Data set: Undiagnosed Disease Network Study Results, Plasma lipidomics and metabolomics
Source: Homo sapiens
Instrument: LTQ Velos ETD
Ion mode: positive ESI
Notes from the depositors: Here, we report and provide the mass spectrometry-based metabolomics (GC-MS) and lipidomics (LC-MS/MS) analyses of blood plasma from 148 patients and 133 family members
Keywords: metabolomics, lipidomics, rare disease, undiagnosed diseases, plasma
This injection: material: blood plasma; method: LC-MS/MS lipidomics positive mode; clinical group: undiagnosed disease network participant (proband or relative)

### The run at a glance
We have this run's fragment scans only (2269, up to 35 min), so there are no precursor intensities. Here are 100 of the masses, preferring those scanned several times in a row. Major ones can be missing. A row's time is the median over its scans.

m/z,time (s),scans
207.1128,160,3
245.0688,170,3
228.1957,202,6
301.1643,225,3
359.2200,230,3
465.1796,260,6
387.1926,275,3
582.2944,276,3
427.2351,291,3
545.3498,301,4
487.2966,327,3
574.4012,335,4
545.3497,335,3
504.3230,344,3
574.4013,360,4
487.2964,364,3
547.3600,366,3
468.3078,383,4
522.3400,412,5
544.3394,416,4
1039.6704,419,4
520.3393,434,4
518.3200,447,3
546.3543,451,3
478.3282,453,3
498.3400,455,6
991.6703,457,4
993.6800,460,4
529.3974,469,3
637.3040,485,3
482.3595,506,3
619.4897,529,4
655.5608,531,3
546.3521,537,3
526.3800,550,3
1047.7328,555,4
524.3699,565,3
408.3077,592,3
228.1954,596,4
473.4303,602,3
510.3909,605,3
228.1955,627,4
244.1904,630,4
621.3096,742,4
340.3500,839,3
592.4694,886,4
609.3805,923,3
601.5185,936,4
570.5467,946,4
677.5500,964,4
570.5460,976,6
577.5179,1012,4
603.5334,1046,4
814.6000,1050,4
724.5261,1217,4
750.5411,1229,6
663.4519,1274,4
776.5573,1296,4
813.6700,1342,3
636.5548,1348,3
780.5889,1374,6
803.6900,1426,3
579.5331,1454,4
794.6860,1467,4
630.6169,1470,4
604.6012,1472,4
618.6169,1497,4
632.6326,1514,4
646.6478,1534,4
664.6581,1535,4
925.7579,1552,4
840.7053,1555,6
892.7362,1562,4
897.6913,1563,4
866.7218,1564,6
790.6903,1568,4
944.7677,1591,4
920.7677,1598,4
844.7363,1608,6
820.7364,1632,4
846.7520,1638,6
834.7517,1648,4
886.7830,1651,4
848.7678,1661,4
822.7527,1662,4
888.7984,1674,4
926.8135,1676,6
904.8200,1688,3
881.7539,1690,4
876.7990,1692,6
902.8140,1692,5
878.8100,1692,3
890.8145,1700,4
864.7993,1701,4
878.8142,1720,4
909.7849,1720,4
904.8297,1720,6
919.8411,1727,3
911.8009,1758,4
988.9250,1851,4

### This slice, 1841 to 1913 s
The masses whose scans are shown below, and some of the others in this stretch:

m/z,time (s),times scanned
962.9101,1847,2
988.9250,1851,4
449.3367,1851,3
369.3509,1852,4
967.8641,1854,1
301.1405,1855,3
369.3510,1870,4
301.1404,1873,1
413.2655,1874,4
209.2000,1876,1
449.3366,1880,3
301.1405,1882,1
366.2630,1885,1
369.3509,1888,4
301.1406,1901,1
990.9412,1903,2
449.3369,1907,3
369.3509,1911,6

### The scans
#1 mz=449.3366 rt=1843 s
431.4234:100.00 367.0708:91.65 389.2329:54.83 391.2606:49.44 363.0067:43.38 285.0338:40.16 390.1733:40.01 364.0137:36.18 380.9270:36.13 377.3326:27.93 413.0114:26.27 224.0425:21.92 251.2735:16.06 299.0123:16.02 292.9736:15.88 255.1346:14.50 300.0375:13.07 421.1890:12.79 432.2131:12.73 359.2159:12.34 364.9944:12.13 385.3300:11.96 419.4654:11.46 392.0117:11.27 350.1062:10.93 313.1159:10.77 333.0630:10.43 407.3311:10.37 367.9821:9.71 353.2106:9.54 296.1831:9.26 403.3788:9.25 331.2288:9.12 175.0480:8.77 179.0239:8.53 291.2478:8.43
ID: Ion formula probably C26H45N2O4+. This scan alone may not settle the call. Much of the strong signal is not assigned to this ion.

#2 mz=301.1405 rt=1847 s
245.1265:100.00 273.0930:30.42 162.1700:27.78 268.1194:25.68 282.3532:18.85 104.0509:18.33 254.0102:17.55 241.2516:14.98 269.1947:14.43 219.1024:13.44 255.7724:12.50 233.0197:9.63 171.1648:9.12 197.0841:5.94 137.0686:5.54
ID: Composition C16H22NaO4+; not identified further. This scan alone may not settle the call. Much of the strong signal is not assigned to this ion.

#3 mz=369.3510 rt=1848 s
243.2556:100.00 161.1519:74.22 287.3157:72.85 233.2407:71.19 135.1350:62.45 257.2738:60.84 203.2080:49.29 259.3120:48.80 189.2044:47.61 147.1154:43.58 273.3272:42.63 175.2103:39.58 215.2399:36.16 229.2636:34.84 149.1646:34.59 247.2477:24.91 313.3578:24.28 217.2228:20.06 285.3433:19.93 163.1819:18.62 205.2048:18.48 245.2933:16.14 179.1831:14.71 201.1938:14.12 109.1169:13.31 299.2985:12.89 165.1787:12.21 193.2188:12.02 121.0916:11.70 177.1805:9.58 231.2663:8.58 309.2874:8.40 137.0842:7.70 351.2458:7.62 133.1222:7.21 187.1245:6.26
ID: Composition C27H45+; not identified further. This scan alone may not settle the call. Much of the strong signal is not assigned to this ion.

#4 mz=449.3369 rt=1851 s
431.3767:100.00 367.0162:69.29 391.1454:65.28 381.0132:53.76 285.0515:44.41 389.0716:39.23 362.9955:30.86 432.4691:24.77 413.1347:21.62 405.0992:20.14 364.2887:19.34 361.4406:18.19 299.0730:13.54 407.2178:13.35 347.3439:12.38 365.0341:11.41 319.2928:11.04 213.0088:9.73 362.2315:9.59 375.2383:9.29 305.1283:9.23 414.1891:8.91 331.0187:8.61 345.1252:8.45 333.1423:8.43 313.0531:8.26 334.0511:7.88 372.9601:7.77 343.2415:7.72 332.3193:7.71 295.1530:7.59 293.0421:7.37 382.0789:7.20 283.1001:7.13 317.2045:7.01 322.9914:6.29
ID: Ion formula probably C26H45N2O4+. This scan alone may not settle the call. Much of the strong signal is not assigned to this ion.

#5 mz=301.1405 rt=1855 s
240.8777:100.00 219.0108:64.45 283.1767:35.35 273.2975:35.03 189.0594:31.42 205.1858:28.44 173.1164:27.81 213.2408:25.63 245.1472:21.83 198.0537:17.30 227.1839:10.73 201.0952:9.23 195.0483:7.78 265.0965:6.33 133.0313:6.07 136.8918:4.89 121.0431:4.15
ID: Ion formula probably C16H22NaO4+. This scan alone may not settle the call. Much of the strong signal is not assigned to this ion.

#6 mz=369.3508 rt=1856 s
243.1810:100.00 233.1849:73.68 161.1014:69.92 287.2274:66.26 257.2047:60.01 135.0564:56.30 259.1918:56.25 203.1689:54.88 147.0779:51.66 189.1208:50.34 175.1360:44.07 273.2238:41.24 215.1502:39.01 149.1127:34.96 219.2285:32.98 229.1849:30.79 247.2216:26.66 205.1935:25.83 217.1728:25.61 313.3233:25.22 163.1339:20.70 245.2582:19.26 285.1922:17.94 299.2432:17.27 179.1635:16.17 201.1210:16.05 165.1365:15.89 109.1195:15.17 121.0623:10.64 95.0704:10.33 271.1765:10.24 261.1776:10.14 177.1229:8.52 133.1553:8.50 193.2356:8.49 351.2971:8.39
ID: Composition C27H45+; not identified further. This scan alone may not settle the call. Much of the strong signal is not assigned to this ion.

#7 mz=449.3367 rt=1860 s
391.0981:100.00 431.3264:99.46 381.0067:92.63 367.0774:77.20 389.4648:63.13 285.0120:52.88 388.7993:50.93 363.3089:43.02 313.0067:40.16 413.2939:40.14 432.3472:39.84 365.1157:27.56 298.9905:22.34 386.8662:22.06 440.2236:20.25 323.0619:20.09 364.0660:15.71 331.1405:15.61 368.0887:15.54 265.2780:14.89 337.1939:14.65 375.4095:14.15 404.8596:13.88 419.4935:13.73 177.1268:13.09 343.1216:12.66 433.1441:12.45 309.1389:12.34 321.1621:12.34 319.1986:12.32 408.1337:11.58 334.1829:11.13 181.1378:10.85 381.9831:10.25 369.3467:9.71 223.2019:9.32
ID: Ion formula probably C26H45N2O4+. Much of the strong signal is not assigned to this ion.

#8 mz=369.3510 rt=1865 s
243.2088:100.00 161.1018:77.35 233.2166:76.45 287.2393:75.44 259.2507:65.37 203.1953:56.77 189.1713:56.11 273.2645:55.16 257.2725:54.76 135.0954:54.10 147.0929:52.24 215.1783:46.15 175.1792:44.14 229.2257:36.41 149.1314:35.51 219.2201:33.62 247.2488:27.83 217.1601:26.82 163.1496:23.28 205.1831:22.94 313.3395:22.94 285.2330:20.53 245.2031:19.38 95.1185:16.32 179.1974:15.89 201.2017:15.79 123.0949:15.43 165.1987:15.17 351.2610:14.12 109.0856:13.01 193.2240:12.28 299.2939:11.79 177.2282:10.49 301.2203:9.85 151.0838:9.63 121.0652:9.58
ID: Ion formula probably C27H45+. This scan alone may not settle the call. Much of the strong signal is not assigned to this ion.

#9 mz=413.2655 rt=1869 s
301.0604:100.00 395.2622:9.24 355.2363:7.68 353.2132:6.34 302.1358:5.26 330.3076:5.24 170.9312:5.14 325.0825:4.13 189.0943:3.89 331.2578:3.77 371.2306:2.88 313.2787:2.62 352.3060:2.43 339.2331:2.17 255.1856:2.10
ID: Ion formula probably C24H38NaO4+. This scan alone may not settle the call. Much of the strong signal is not assigned to this ion.

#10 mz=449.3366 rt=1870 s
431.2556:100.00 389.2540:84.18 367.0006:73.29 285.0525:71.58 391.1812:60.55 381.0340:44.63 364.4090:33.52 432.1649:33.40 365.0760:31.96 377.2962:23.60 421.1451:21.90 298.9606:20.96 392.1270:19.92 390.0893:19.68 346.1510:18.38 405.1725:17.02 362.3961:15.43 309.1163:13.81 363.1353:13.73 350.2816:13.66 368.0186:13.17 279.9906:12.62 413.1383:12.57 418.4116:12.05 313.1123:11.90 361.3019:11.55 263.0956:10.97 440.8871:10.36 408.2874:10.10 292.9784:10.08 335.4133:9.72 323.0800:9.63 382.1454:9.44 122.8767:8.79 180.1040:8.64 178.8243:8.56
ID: Ion formula probably C26H45N2O4+. This scan alone may not settle the call. Much of the strong signal is not assigned to this ion.

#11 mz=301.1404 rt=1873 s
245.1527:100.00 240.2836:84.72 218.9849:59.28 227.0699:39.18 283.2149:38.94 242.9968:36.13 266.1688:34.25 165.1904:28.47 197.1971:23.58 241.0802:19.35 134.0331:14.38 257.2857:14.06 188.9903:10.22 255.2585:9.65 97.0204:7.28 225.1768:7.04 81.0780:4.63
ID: Ion formula probably C16H22NaO4+. This scan alone may not settle the call. Much of the strong signal is not assigned to this ion.

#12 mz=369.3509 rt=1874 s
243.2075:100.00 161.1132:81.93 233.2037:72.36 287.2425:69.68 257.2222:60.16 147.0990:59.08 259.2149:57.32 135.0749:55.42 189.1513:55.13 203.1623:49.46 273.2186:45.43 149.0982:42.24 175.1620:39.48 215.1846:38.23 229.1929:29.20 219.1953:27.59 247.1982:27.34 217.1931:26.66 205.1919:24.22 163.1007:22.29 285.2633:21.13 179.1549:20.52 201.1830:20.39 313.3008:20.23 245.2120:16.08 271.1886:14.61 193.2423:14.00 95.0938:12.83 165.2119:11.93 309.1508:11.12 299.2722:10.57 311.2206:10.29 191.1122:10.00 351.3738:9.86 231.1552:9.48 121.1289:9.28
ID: Ion formula probably C27H45+. This scan alone may not settle the call. Much of the strong signal is not assigned to this ion.

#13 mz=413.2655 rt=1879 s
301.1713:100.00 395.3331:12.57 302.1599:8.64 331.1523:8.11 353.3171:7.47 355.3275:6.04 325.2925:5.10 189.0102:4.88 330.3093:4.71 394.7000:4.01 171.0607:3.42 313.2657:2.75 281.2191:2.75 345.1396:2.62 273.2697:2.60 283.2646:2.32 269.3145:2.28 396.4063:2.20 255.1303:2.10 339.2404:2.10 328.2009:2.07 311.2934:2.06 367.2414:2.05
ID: Ion formula probably C24H38NaO4+. This scan alone may not settle the call. Much of the strong signal is not assigned to this ion.

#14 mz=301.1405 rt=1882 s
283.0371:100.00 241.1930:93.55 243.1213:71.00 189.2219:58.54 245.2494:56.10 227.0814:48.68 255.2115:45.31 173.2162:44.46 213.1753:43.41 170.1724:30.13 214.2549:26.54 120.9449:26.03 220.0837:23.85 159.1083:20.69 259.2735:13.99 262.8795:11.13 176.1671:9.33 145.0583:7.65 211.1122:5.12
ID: Ion formula probably C16H22NaO4+. This scan alone may not settle the call. Much of the strong signal is not assigned to this ion.

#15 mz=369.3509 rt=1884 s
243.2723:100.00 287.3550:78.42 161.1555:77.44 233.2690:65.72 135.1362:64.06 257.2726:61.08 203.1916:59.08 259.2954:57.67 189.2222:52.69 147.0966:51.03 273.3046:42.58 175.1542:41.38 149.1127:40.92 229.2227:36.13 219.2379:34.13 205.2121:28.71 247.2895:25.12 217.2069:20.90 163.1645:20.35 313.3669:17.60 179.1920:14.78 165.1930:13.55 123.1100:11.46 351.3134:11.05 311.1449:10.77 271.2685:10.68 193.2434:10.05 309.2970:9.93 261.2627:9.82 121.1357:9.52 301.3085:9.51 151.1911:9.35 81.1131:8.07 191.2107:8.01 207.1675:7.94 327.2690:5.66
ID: Composition C27H45+; not identified further. This scan alone may not settle the call. Much of the strong signal is not assigned to this ion.

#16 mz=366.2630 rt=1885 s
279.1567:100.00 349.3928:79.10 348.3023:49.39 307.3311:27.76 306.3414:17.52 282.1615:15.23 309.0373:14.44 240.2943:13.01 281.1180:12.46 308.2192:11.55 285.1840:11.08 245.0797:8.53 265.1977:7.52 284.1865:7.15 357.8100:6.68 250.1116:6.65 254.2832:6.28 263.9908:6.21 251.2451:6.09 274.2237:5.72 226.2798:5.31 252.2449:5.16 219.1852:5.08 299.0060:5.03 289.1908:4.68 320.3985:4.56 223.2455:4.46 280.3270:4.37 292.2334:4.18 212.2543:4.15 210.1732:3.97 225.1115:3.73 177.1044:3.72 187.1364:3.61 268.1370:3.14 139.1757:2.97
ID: Ion formula probably C21H36NO4+. This scan alone may not settle the call. Much of the strong signal is not assigned to this ion.

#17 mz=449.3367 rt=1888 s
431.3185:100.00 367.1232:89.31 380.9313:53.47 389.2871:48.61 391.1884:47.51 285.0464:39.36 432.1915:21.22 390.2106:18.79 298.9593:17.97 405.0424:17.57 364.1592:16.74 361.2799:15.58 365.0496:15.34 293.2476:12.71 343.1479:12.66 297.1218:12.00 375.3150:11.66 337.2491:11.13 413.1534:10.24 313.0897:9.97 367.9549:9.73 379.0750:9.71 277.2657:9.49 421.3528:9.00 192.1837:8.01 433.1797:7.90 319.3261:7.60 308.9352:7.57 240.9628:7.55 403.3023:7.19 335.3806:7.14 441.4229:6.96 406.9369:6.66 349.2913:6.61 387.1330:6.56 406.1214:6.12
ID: Ion formula probably C26H45N2O4+. Much of the strong signal is not assigned to this ion.

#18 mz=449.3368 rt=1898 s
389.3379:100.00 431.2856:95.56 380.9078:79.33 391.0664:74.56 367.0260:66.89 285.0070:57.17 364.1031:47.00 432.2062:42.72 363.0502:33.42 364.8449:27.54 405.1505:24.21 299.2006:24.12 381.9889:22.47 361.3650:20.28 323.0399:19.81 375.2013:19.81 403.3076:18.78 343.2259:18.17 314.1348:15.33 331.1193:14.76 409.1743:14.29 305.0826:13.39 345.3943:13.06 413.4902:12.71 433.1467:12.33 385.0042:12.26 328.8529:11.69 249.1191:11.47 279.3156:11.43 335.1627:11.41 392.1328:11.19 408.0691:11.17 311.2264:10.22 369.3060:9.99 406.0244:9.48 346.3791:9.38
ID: Ion formula probably C26H45N2O4+. This scan alone may not settle the call. Much of the strong signal is not assigned to this ion.

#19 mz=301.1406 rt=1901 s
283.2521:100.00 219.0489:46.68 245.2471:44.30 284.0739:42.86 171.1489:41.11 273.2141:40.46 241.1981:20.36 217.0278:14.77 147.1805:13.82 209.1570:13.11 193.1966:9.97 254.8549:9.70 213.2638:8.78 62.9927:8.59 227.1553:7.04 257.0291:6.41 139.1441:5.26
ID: Ion formula probably C16H22NaO4+. This scan alone may not settle the call. Much of the strong signal is not assigned to this ion.

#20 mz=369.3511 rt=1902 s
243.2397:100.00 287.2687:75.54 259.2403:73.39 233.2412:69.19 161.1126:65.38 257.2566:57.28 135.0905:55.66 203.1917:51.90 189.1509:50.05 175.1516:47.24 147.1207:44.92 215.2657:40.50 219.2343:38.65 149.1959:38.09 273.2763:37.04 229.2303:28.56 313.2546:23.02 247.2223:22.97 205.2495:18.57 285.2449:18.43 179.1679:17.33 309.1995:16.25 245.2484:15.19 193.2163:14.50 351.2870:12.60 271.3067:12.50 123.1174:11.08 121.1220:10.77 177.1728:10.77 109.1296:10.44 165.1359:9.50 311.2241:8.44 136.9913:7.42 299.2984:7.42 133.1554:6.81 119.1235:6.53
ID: Composition C27H45+; not identified further. This scan alone may not settle the call. Much of the strong signal is not assigned to this ion.

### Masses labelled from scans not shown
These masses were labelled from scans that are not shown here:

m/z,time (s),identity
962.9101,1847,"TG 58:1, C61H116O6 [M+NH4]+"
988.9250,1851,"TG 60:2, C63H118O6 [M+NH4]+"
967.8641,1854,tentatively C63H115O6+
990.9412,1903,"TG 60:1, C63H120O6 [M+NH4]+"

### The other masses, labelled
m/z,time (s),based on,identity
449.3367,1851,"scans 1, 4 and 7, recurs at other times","tentatively C26H45N2O4+ (the spectrum may be mixed) (perhaps background, or a peak's tail)"
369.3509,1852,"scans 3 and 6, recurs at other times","probably C27H45+ (the spectrum may be mixed) (perhaps background, or a peak's tail)"
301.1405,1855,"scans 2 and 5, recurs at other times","probably C16H22NaO4+ (the spectrum may be mixed) (perhaps background, or a peak's tail)"
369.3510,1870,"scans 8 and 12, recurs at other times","tentatively C27H45+ (the spectrum may be mixed) (perhaps background, or a peak's tail)"
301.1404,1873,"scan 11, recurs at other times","tentatively C16H22NaO4+ (the spectrum may be mixed) (perhaps background, or a peak's tail)"
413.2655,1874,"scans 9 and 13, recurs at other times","tentatively C24H38NaO4+ (the spectrum may be mixed) (perhaps background, or a peak's tail)"
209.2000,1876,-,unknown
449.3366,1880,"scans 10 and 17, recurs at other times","tentatively C26H45N2O4+ (the spectrum may be mixed) (perhaps background, or a peak's tail)"
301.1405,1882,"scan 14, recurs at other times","tentatively C16H22NaO4+ (the spectrum may be mixed) (perhaps background, or a peak's tail)"
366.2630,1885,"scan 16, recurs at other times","tentatively C21H36NO4+ (the spectrum may be mixed) (perhaps background, or a peak's tail)"
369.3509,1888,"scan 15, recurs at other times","probably C27H45+ (the spectrum may be mixed) (perhaps background, or a peak's tail)"
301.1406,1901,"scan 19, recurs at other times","tentatively C16H22NaO4+ (the spectrum may be mixed) (perhaps background, or a peak's tail)"
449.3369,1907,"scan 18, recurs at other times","tentatively C26H45N2O4+ (the spectrum may be mixed) (perhaps background, or a peak's tail)"
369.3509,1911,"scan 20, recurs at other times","probably C27H45+ (the spectrum may be mixed) (perhaps background, or a peak's tail)"